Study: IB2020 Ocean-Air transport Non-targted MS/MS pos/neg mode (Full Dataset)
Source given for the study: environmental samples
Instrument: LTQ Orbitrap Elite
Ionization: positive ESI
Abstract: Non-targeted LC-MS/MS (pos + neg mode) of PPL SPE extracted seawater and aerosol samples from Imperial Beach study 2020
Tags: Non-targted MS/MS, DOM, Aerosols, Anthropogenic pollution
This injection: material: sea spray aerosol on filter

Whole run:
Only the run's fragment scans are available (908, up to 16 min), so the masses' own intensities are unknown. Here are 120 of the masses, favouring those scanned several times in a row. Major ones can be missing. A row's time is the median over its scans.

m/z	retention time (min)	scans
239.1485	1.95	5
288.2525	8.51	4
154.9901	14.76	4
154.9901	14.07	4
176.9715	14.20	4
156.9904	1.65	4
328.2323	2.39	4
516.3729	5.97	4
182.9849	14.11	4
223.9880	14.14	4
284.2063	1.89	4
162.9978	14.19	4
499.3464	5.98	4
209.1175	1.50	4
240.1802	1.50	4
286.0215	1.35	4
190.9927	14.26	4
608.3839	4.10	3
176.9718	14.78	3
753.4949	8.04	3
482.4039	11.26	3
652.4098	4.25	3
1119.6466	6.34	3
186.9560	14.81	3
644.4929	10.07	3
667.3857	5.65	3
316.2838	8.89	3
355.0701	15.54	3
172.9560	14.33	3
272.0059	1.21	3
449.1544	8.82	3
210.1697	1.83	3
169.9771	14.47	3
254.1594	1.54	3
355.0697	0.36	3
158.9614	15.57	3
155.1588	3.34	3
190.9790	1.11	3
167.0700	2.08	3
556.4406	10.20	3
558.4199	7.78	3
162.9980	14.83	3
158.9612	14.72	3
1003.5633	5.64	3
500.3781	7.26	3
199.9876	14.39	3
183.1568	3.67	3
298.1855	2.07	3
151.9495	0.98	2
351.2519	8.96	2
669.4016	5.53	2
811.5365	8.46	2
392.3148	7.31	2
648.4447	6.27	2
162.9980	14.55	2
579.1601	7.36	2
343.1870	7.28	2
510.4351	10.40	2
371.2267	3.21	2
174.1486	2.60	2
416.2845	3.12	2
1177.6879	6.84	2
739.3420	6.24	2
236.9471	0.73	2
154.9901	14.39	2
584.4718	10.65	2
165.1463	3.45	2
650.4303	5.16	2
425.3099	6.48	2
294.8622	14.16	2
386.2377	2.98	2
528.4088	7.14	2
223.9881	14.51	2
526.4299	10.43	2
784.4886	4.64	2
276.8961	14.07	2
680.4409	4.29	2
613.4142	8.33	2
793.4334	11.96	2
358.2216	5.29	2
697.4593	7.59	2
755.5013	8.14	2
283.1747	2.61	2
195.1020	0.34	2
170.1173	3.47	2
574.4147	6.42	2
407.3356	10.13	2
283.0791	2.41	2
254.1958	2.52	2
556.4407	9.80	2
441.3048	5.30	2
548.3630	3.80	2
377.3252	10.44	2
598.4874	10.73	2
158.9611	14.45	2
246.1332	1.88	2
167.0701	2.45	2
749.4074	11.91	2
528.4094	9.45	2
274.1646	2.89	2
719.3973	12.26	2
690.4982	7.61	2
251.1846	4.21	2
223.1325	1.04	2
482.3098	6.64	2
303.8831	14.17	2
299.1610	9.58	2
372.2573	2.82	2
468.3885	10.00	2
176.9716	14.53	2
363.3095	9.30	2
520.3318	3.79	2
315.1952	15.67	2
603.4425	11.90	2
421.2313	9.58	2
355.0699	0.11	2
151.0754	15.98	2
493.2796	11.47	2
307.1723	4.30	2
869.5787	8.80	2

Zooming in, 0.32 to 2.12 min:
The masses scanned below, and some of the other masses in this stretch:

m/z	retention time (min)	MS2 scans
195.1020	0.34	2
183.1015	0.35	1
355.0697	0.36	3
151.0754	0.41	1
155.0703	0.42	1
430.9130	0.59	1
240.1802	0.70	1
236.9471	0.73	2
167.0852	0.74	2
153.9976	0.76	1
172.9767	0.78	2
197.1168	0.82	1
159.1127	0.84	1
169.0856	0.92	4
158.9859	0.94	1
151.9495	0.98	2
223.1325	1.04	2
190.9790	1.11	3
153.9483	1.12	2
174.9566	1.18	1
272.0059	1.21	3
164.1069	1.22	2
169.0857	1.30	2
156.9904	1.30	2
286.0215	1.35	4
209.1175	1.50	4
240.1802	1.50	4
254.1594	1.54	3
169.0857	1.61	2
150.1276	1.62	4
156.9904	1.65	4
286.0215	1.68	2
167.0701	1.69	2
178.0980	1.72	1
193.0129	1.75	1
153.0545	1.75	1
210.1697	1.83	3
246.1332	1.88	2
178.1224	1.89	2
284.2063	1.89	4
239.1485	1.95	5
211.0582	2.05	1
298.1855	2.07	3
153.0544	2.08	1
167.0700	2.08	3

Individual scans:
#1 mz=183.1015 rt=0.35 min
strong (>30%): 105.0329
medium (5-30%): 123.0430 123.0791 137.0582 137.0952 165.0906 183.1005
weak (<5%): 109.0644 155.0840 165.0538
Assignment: C10H15O3+; most likely C10H14O3 as [M+H]+. No structure assigned.
Annotated peaks: m/z 183.1005 C10H15O3+ (precursor); m/z 165.0906 C10H13O2+ (loss of H2O); m/z 137.0952 C9H13O+ (loss of CH2O2); m/z 123.0791 C8H11O+ (loss of C2H4O2); m/z 123.0430 C7H7O2+ (loss of C3H8O); m/z 105.0329 C7H5O+

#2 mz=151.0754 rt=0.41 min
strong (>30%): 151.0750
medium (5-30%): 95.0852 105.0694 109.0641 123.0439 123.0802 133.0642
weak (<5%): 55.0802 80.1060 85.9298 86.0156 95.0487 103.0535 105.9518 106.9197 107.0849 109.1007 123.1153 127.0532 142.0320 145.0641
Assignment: Ion formula C9H11O2+; adduct and structure open.
Annotated peaks: m/z 151.0750 C9H11O2+ (precursor); m/z 133.0642 C9H9O+ (loss of H2O); m/z 123.0802 C8H11O+ (loss of CO); m/z 123.0439 C7H7O2+ (loss of C2H4); m/z 109.0641 C7H9O+ (loss of C2H2O); m/z 107.0849 C8H11+ (loss of CO2); m/z 105.0694 C8H9+ (loss of CH2O2); m/z 103.0535 C8H7+ (loss of CH4O2); m/z 95.0852 C7H11+ (loss of C2O2); m/z 95.0487 C6H7O+ (loss of C3H4O)

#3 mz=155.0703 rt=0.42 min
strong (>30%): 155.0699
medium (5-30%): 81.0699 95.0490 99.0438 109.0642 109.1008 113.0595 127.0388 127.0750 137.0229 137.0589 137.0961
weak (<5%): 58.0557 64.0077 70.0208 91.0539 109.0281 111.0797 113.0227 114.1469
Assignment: C8H11O3+; most likely C8H10O3 as [M+H]+. No structure assigned.
Annotated peaks: m/z 155.0699 C8H11O3+ (precursor); m/z 137.0589 C8H9O2+ (loss of H2O); m/z 127.0750 C7H11O2+ (loss of CO); m/z 127.0388 C6H7O3+ (loss of C2H4); m/z 113.0595 C6H9O2+ (loss of C2H2O); m/z 113.0227 C5H5O3+ (loss of C3H6); m/z 111.0797 C7H11O+ (loss of CO2); m/z 109.0642 C7H9O+ (loss of CH2O2); m/z 109.0281 C6H5O2+ (loss of C2H6O); m/z 99.0438 C5H7O2+ (loss of C3H4O); m/z 95.0490 C6H7O+ (loss of C2H4O2); m/z 91.0539 C7H7+ (loss of CH2O2 + H2O); m/z 81.0699 C6H9+ (loss of C2H2O3)

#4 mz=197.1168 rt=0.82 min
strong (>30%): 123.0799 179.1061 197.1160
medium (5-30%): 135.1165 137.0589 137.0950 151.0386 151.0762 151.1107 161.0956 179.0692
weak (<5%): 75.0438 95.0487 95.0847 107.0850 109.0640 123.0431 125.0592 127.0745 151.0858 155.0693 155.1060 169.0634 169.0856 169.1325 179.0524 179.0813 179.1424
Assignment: C11H17O3+; most likely C11H16O3 as [M+H]+. No structure assigned.
Candidates for C11H16O3 [M+H]+, with the chance of each: 22% Loliolide, CC1(C)CC(O)CC2(C)OC(=O)C=C12; 78% other
Annotated peaks: m/z 197.1160 C11H17O3+ (precursor); m/z 179.1061 C11H15O2+ (loss of H2O); m/z 161.0956 C11H13O+ (loss of 2 H2O); m/z 155.1060 C9H15O2+ (loss of C2H2O); m/z 155.0693 C8H11O3+ (loss of C3H6); m/z 151.1107 C10H15O+ (loss of CH2O2); m/z 137.0950 C9H13O+ (loss of C2H4O2); m/z 137.0589 C8H9O2+ (loss of C3H8O); m/z 135.1165 C10H15+ (loss of CH2O3); m/z 127.0745 C7H11O2+ (loss of C4H6O); m/z 125.0592 C7H9O2+ (loss of C4H8O); m/z 123.0799 C8H11O+ (loss of C3H6O2); m/z 123.0431 C7H7O2+ (loss of C4H10O); m/z 109.0640 C7H9O+ (loss of C4H8O2); m/z 107.0850 C8H11+ (loss of C3H6O3); m/z 95.0847 C7H11+; m/z 75.0438 C3H7O2+

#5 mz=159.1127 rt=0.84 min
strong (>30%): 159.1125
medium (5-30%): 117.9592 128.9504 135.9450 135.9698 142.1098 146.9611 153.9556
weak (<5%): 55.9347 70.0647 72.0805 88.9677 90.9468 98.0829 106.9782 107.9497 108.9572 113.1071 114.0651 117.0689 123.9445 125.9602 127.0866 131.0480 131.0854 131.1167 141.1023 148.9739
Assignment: Best ion formula, uncertain: C7H15N2O2+. This scan alone may not settle the call.

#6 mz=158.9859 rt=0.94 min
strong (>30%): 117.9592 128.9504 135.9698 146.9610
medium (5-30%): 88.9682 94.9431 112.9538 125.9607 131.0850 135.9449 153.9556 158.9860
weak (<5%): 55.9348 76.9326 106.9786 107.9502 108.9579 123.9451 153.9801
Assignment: Likely inorganic or metal-containing ion.

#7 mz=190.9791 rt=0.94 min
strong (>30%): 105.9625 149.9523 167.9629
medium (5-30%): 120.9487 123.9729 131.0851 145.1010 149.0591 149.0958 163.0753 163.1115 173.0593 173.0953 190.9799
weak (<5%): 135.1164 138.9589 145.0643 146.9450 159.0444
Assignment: Likely inorganic or metal-containing ion.

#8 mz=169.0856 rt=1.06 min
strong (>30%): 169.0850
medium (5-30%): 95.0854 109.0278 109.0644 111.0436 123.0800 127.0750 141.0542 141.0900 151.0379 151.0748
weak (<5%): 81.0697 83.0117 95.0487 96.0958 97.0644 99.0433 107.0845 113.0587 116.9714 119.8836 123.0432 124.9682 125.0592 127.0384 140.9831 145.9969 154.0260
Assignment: C9H13O3+; most likely C9H12O3 as [M+H]+. No structure assigned.
Candidates for C9H12O3 [M+H]+, with the chance of each: 13% 3-methyl-2-(3-oxobutyl)-2H-furan-5-one, CC(=O)CCC1OC(=O)C=C1C; 4% 3,5-dimethyl-5-(2-oxopropyl)furan-2-one, CC(=O)CC1(C)C=C(C)C(=O)O1; 3% 8-oxaspiro[4.5]decane-7,9-dione, O=C1CC2(CCCC2)CC(=O)O1; 80% other
Annotated peaks: m/z 169.0850 C9H13O3+ (precursor); m/z 151.0748 C9H11O2+ (loss of H2O); m/z 141.0900 C8H13O2+ (loss of CO); m/z 141.0542 C7H9O3+ (loss of C2H4); m/z 127.0750 C7H11O2+ (loss of C2H2O); m/z 127.0384 C6H7O3+ (loss of C3H6); m/z 125.0592 C7H9O2+ (loss of C2H4O); m/z 123.0800 C8H11O+ (loss of CH2O2); m/z 123.0432 C7H7O2+ (loss of C2H6O); m/z 113.0587 C6H9O2+ (loss of C3H4O); m/z 111.0436 C6H7O2+ (loss of C3H6O); m/z 109.0644 C7H9O+ (loss of C2H4O2); m/z 109.0278 C6H5O2+ (loss of C3H8O); m/z 107.0845 C8H11+ (loss of CH2O3); m/z 99.0433 C5H7O2+ (loss of C4H6O); m/z 97.0644 C6H9O+ (loss of C3H4O2); m/z 95.0854 C7H11+ (loss of C2H2O3); m/z 95.0487 C6H7O+ (loss of C3H6O2); m/z 83.0117 C4H3O2+ (loss of C5H10O); m/z 81.0697 C6H9+ (loss of C3H4O3)

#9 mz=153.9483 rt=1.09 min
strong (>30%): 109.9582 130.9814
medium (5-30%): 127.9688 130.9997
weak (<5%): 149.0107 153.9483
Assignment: Likely inorganic or metal-containing ion.

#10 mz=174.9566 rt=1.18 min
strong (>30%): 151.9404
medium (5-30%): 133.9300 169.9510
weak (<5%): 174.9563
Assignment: Likely inorganic or metal-containing ion.

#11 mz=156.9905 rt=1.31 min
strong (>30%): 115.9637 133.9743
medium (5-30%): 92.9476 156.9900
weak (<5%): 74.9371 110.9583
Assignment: Likely inorganic or metal-containing ion.

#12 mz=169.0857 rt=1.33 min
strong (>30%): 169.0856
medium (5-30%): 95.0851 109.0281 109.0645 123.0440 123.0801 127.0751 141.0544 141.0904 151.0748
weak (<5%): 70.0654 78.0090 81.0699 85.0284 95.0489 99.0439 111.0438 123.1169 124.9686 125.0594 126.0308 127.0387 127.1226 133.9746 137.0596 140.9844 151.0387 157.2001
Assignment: C9H13O3+; most likely C9H12O3 as [M+H]+. No structure assigned.
Candidates for C9H12O3 [M+H]+, with the chance of each: 13% 3-methyl-2-(3-oxobutyl)-2H-furan-5-one, CC(=O)CCC1OC(=O)C=C1C; 4% 3,5-dimethyl-5-(2-oxopropyl)furan-2-one, CC(=O)CC1(C)C=C(C)C(=O)O1; 3% 8-oxaspiro[4.5]decane-7,9-dione, O=C1CC2(CCCC2)CC(=O)O1; 80% other
Annotated peaks: m/z 169.0856 C9H13O3+ (precursor); m/z 151.0748 C9H11O2+ (loss of H2O); m/z 141.0904 C8H13O2+ (loss of CO); m/z 141.0544 C7H9O3+ (loss of C2H4); m/z 137.0596 C8H9O2+ (loss of CH4O); m/z 127.0751 C7H11O2+ (loss of C2H2O); m/z 127.0387 C6H7O3+ (loss of C3H6); m/z 125.0594 C7H9O2+ (loss of C2H4O); m/z 123.0801 C8H11O+ (loss of CH2O2); m/z 123.0440 C7H7O2+ (loss of C2H6O); m/z 111.0438 C6H7O2+ (loss of C3H6O); m/z 109.0645 C7H9O+ (loss of C2H4O2); m/z 109.0281 C6H5O2+ (loss of C3H8O); m/z 99.0439 C5H7O2+ (loss of C4H6O); m/z 95.0851 C7H11+ (loss of C2H2O3); m/z 95.0489 C6H7O+ (loss of C3H6O2); m/z 85.0284 C4H5O2+ (loss of C5H8O); m/z 81.0699 C6H9+ (loss of C3H4O3)

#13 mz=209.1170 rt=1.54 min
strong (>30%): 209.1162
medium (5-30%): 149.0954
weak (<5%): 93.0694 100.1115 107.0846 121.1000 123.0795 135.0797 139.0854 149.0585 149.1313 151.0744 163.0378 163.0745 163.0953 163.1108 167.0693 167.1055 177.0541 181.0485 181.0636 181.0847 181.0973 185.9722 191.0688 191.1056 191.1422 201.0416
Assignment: Ion formula C12H17O3+; adduct and structure open.
Annotated peaks: m/z 209.1162 C12H17O3+ (precursor); m/z 191.1056 C12H15O2+ (loss of H2O); m/z 181.0847 C10H13O3+ (loss of C2H4); m/z 167.1055 C10H15O2+ (loss of C2H2O); m/z 167.0693 C9H11O3+ (loss of C3H6); m/z 163.1108 C11H15O+ (loss of CH2O2); m/z 163.0745 C10H11O2+ (loss of C2H6O); m/z 151.0744 C9H11O2+ (loss of C3H6O); m/z 149.0954 C10H13O+ (loss of C2H4O2); m/z 149.0585 C9H9O2+ (loss of C3H8O); m/z 135.0797 C9H11O+ (loss of C3H6O2); m/z 123.0795 C8H11O+ (loss of C4H6O2); m/z 121.1000 C9H13+ (loss of C3H4O3); m/z 107.0846 C8H11+; m/z 93.0694 C7H9+

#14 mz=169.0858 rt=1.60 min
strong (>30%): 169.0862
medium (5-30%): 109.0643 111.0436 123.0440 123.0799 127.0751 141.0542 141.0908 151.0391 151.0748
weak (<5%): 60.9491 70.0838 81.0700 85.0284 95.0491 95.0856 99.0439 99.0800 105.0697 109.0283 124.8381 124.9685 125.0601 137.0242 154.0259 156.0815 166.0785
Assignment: Ion formula C9H13O3+; adduct and structure open.
Annotated peaks: m/z 169.0862 C9H13O3+ (precursor); m/z 151.0748 C9H11O2+ (loss of H2O); m/z 141.0908 C8H13O2+ (loss of CO); m/z 141.0542 C7H9O3+ (loss of C2H4); m/z 127.0751 C7H11O2+ (loss of C2H2O); m/z 125.0601 C7H9O2+ (loss of C2H4O); m/z 123.0799 C8H11O+ (loss of CH2O2); m/z 123.0440 C7H7O2+ (loss of C2H6O); m/z 111.0436 C6H7O2+ (loss of C3H6O); m/z 109.0643 C7H9O+ (loss of C2H4O2); m/z 109.0283 C6H5O2+ (loss of C3H8O); m/z 105.0697 C8H9+ (loss of CH2O2 + H2O); m/z 99.0800 C6H11O+ (loss of C3H2O2); m/z 99.0439 C5H7O2+ (loss of C4H6O); m/z 95.0856 C7H11+ (loss of C2H2O3); m/z 95.0491 C6H7O+ (loss of C3H6O2); m/z 85.0284 C4H5O2+ (loss of C5H8O); m/z 81.0700 C6H9+ (loss of C3H4O3)

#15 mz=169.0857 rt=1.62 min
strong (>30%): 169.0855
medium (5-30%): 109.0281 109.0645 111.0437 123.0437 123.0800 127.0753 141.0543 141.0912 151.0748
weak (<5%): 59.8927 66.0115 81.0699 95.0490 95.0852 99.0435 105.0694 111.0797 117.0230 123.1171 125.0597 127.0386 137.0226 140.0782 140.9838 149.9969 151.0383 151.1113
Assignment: C9H13O3+; most likely C9H12O3 as [M+H]+. No structure assigned.
Candidates for C9H12O3 [M+H]+, with the chance of each: 13% 3-methyl-2-(3-oxobutyl)-2H-furan-5-one, CC(=O)CCC1OC(=O)C=C1C; 4% 3,5-dimethyl-5-(2-oxopropyl)furan-2-one, CC(=O)CC1(C)C=C(C)C(=O)O1; 3% 8-oxaspiro[4.5]decane-7,9-dione, O=C1CC2(CCCC2)CC(=O)O1; 80% other
Annotated peaks: m/z 169.0855 C9H13O3+ (precursor); m/z 151.0748 C9H11O2+ (loss of H2O); m/z 141.0912 C8H13O2+ (loss of CO); m/z 141.0543 C7H9O3+ (loss of C2H4); m/z 127.0753 C7H11O2+ (loss of C2H2O); m/z 127.0386 C6H7O3+ (loss of C3H6); m/z 125.0597 C7H9O2+ (loss of C2H4O); m/z 123.0800 C8H11O+ (loss of CH2O2); m/z 123.0437 C7H7O2+ (loss of C2H6O); m/z 111.0797 C7H11O+ (loss of C2H2O2); m/z 111.0437 C6H7O2+ (loss of C3H6O); m/z 109.0645 C7H9O+ (loss of C2H4O2); m/z 109.0281 C6H5O2+ (loss of C3H8O); m/z 105.0694 C8H9+ (loss of CH2O2 + H2O); m/z 99.0435 C5H7O2+ (loss of C4H6O); m/z 95.0852 C7H11+ (loss of C2H2O3); m/z 95.0490 C6H7O+ (loss of C3H6O2); m/z 81.0699 C6H9+ (loss of C3H4O3)

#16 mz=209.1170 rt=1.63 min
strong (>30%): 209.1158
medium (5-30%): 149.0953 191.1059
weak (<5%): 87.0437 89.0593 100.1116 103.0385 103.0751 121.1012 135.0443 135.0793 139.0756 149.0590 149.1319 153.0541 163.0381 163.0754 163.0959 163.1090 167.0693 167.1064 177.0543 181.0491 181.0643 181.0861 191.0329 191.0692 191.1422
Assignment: Ion formula C12H17O3+; adduct and structure open.
Candidates for C12H16O3 [M+H]+, with the chance of each: 14% Oudenone, CCCC1CCC(=C2C(=O)CCC2=O)O1; 86% other
Annotated peaks: m/z 209.1158 C12H17O3+ (precursor); m/z 191.1059 C12H15O2+ (loss of H2O); m/z 181.0861 C10H13O3+ (loss of C2H4); m/z 167.1064 C10H15O2+ (loss of C2H2O); m/z 167.0693 C9H11O3+ (loss of C3H6); m/z 163.0754 C10H11O2+ (loss of C2H6O); m/z 153.0541 C8H9O3+ (loss of C4H8); m/z 149.0953 C10H13O+ (loss of C2H4O2); m/z 149.0590 C9H9O2+ (loss of C3H8O); m/z 139.0756 C8H11O2+ (loss of C4H6O); m/z 135.0793 C9H11O+ (loss of C3H6O2); m/z 135.0443 C8H7O2+ (loss of C4H10O); m/z 121.1012 C9H13+ (loss of C3H4O3); m/z 103.0751 C5H11O2+; m/z 103.0385 C4H7O3+; m/z 87.0437 C4H7O2+

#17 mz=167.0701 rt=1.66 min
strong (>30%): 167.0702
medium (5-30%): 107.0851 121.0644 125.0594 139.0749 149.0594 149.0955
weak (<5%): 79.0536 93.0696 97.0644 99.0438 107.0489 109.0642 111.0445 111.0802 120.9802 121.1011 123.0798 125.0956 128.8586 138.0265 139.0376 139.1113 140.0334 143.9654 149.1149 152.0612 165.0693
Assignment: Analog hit: 3,4-dihydroxyphenylglycol | OCC(O)c1ccc(O)c(O)c1 | [M+H-H2O]+ | delta +14.0157 | +CH2. That gives C9H11O3+. Treat the relationship as a lead only.
Annotated peaks: m/z 167.0702 C9H11O3+ (precursor); m/z 149.0594 C9H9O2+ (loss of H2O); m/z 139.0749 C8H11O2+ (loss of CO); m/z 139.0376 C7H7O3+ (loss of C2H4); m/z 125.0594 C7H9O2+ (loss of C2H2O); m/z 121.0644 C8H9O+ (loss of CH2O2); m/z 111.0802 C7H11O+ (loss of C2O2); m/z 111.0445 C6H7O2+ (loss of C3H4O); m/z 109.0642 C7H9O+ (loss of C2H2O2); m/z 107.0489 C7H7O+ (loss of C2H4O2); m/z 97.0644 C6H9O+ (loss of C3H2O2); m/z 93.0696 C7H9+ (loss of C2H2O3); m/z 79.0536 C6H7+ (loss of C3H4O3)

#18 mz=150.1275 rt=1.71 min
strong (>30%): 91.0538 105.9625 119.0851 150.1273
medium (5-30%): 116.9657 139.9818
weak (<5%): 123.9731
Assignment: Ion formula C10H16N+; adduct and structure open. Class: Benzene and substituted derivatives.
Annotated peaks: m/z 150.1273 C10H16N+ (precursor); m/z 119.0851 C9H11+ (loss of CH5N); m/z 91.0538 C7H7+ (loss of C3H9N)

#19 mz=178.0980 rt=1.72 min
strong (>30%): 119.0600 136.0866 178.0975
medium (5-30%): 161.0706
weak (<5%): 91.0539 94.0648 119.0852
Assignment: Mass differences fit NH3 to 161.0706, C2H2O to 136.0866. By mass alone: 136.0866 C7H10N3+, 119.0852 C9H11+, 119.0600 C7H7N2+, 94.0648 C6H8N+. No confident formula. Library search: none.

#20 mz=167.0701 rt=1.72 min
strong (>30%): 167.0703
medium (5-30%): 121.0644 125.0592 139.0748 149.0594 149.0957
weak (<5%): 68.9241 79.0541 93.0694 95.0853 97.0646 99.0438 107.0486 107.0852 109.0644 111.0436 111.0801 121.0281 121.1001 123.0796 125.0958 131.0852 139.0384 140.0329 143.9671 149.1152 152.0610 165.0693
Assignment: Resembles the [M+H-H2O]+ spectrum of 3,4-dihydroxyphenylglycol (OCC(O)c1ccc(O)c(O)c1, m/z 153.0546); the precursor differs by +CH2. Ion formula C9H11O3+. The link is tentative.
Annotated peaks: m/z 167.0703 C9H11O3+ (precursor); m/z 149.0594 C9H9O2+ (loss of H2O); m/z 139.0748 C8H11O2+ (loss of CO); m/z 139.0384 C7H7O3+ (loss of C2H4); m/z 125.0592 C7H9O2+ (loss of C2H2O); m/z 121.0644 C8H9O+ (loss of CH2O2); m/z 111.0801 C7H11O+ (loss of C2O2); m/z 111.0436 C6H7O2+ (loss of C3H4O); m/z 109.0644 C7H9O+ (loss of C2H2O2); m/z 107.0486 C7H7O+ (loss of C2H4O2); m/z 97.0646 C6H9O+ (loss of C3H2O2); m/z 95.0853 C7H11+ (loss of C2O3); m/z 93.0694 C7H9+ (loss of C2H2O3); m/z 79.0541 C6H7+ (loss of C3H4O3)

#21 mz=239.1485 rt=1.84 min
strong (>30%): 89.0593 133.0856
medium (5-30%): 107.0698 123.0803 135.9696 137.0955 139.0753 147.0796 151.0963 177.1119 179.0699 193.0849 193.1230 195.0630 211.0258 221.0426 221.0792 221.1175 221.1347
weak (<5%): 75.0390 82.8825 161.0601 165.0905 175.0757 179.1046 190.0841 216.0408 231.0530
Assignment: C10H23O6+; most likely C10H22O6 as [M+H]+. No structure assigned.
Candidates for C10H22O6 [M+H]+, with the chance of each: 34% pentaethylene glycol, OCCOCCOCCOCCOCCO; 66% other
Annotated peaks: m/z 177.1119 C8H17O4+ (loss of C2H6O2); m/z 151.0963 C6H15O4+ (loss of C4H8O2); m/z 139.0753 C8H11O2+; m/z 137.0955 C9H13O+; m/z 133.0856 C6H13O3+; m/z 123.0803 C8H11O+; m/z 107.0698 C4H11O3+; m/z 89.0593 C4H9O2+

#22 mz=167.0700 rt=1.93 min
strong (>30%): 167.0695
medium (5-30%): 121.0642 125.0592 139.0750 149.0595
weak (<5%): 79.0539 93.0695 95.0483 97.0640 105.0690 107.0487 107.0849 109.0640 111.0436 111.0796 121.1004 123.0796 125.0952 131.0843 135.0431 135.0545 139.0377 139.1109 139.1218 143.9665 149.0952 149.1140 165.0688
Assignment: Ion formula C9H11O3+; adduct and structure open.
Annotated peaks: m/z 167.0695 C9H11O3+ (precursor); m/z 149.0595 C9H9O2+ (loss of H2O); m/z 139.0750 C8H11O2+ (loss of CO); m/z 139.0377 C7H7O3+ (loss of C2H4); m/z 135.0431 C8H7O2+ (loss of CH4O); m/z 125.0592 C7H9O2+ (loss of C2H2O); m/z 123.0796 C8H11O+ (loss of CO2); m/z 121.0642 C8H9O+ (loss of CH2O2); m/z 111.0796 C7H11O+ (loss of C2O2); m/z 111.0436 C6H7O2+ (loss of C3H4O); m/z 109.0640 C7H9O+ (loss of C2H2O2); m/z 107.0487 C7H7O+ (loss of C2H4O2); m/z 105.0690 C8H9+ (loss of CH2O3); m/z 97.0640 C6H9O+ (loss of C3H2O2); m/z 95.0483 C6H7O+ (loss of C3H4O2); m/z 93.0695 C7H9+ (loss of C2H2O3); m/z 79.0539 C6H7+ (loss of C3H4O3)

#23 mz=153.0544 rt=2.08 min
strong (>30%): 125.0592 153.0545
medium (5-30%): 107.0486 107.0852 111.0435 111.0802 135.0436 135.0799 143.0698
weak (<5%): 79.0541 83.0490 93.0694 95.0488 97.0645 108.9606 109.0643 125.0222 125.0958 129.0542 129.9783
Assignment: Ion formula C8H9O3+; adduct and structure open.
Annotated peaks: m/z 153.0545 C8H9O3+ (precursor); m/z 135.0436 C8H7O2+ (loss of H2O); m/z 125.0592 C7H9O2+ (loss of CO); m/z 125.0222 C6H5O3+ (loss of C2H4); m/z 111.0435 C6H7O2+ (loss of C2H2O); m/z 107.0486 C7H7O+ (loss of CH2O2); m/z 97.0645 C6H9O+ (loss of C2O2); m/z 95.0488 C6H7O+ (loss of C2H2O2); m/z 79.0541 C6H7+ (loss of C2H2O3)

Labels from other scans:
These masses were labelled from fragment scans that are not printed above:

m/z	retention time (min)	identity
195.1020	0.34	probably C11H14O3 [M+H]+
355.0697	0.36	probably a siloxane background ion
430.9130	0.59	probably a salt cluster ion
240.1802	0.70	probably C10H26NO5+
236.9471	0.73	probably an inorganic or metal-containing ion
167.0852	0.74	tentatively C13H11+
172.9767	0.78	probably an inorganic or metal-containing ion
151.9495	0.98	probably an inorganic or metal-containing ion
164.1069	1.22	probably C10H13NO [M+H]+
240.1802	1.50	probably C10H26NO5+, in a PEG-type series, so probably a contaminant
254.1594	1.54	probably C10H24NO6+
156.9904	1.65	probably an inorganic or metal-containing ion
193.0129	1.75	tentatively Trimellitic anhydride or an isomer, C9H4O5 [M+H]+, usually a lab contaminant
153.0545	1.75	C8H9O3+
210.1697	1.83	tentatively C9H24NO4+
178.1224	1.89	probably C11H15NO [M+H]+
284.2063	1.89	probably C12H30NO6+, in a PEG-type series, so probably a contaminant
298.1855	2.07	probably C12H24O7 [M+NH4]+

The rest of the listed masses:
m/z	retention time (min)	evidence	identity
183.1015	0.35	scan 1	probably C10H14O3 [M+H]+
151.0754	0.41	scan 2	C9H11O2+
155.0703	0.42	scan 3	probably C8H10O3 [M+H]+
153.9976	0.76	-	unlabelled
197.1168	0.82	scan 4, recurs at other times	probably C11H16O3 [M+H]+ (perhaps background, or a peak's tail)
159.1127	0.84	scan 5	tentatively C7H15N2O2+
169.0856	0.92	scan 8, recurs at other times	probably C9H12O3 [M+H]+ (perhaps background, or a peak's tail)
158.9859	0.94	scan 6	probably an inorganic or metal-containing ion
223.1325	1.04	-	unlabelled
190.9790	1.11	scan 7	probably an inorganic or metal-containing ion
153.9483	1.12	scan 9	probably an inorganic or metal-containing ion
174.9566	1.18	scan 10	probably an inorganic or metal-containing ion
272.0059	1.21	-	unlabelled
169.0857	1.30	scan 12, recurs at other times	probably C9H12O3 [M+H]+ (perhaps background, or a peak's tail)
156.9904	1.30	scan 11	probably an inorganic or metal-containing ion
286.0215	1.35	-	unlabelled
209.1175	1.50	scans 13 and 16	C12H17O3+
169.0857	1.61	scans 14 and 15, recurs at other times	probably C9H12O3 [M+H]+ (perhaps background, or a peak's tail)
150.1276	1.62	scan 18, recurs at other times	C10H16N+ (perhaps background, or a peak's tail)
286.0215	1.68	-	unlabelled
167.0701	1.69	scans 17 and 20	C9H11O3+
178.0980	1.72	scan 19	unlabelled
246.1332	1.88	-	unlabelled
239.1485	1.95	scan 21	probably C10H22O6 [M+H]+
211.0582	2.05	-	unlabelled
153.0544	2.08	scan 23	C8H9O3+
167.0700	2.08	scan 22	C9H11O3+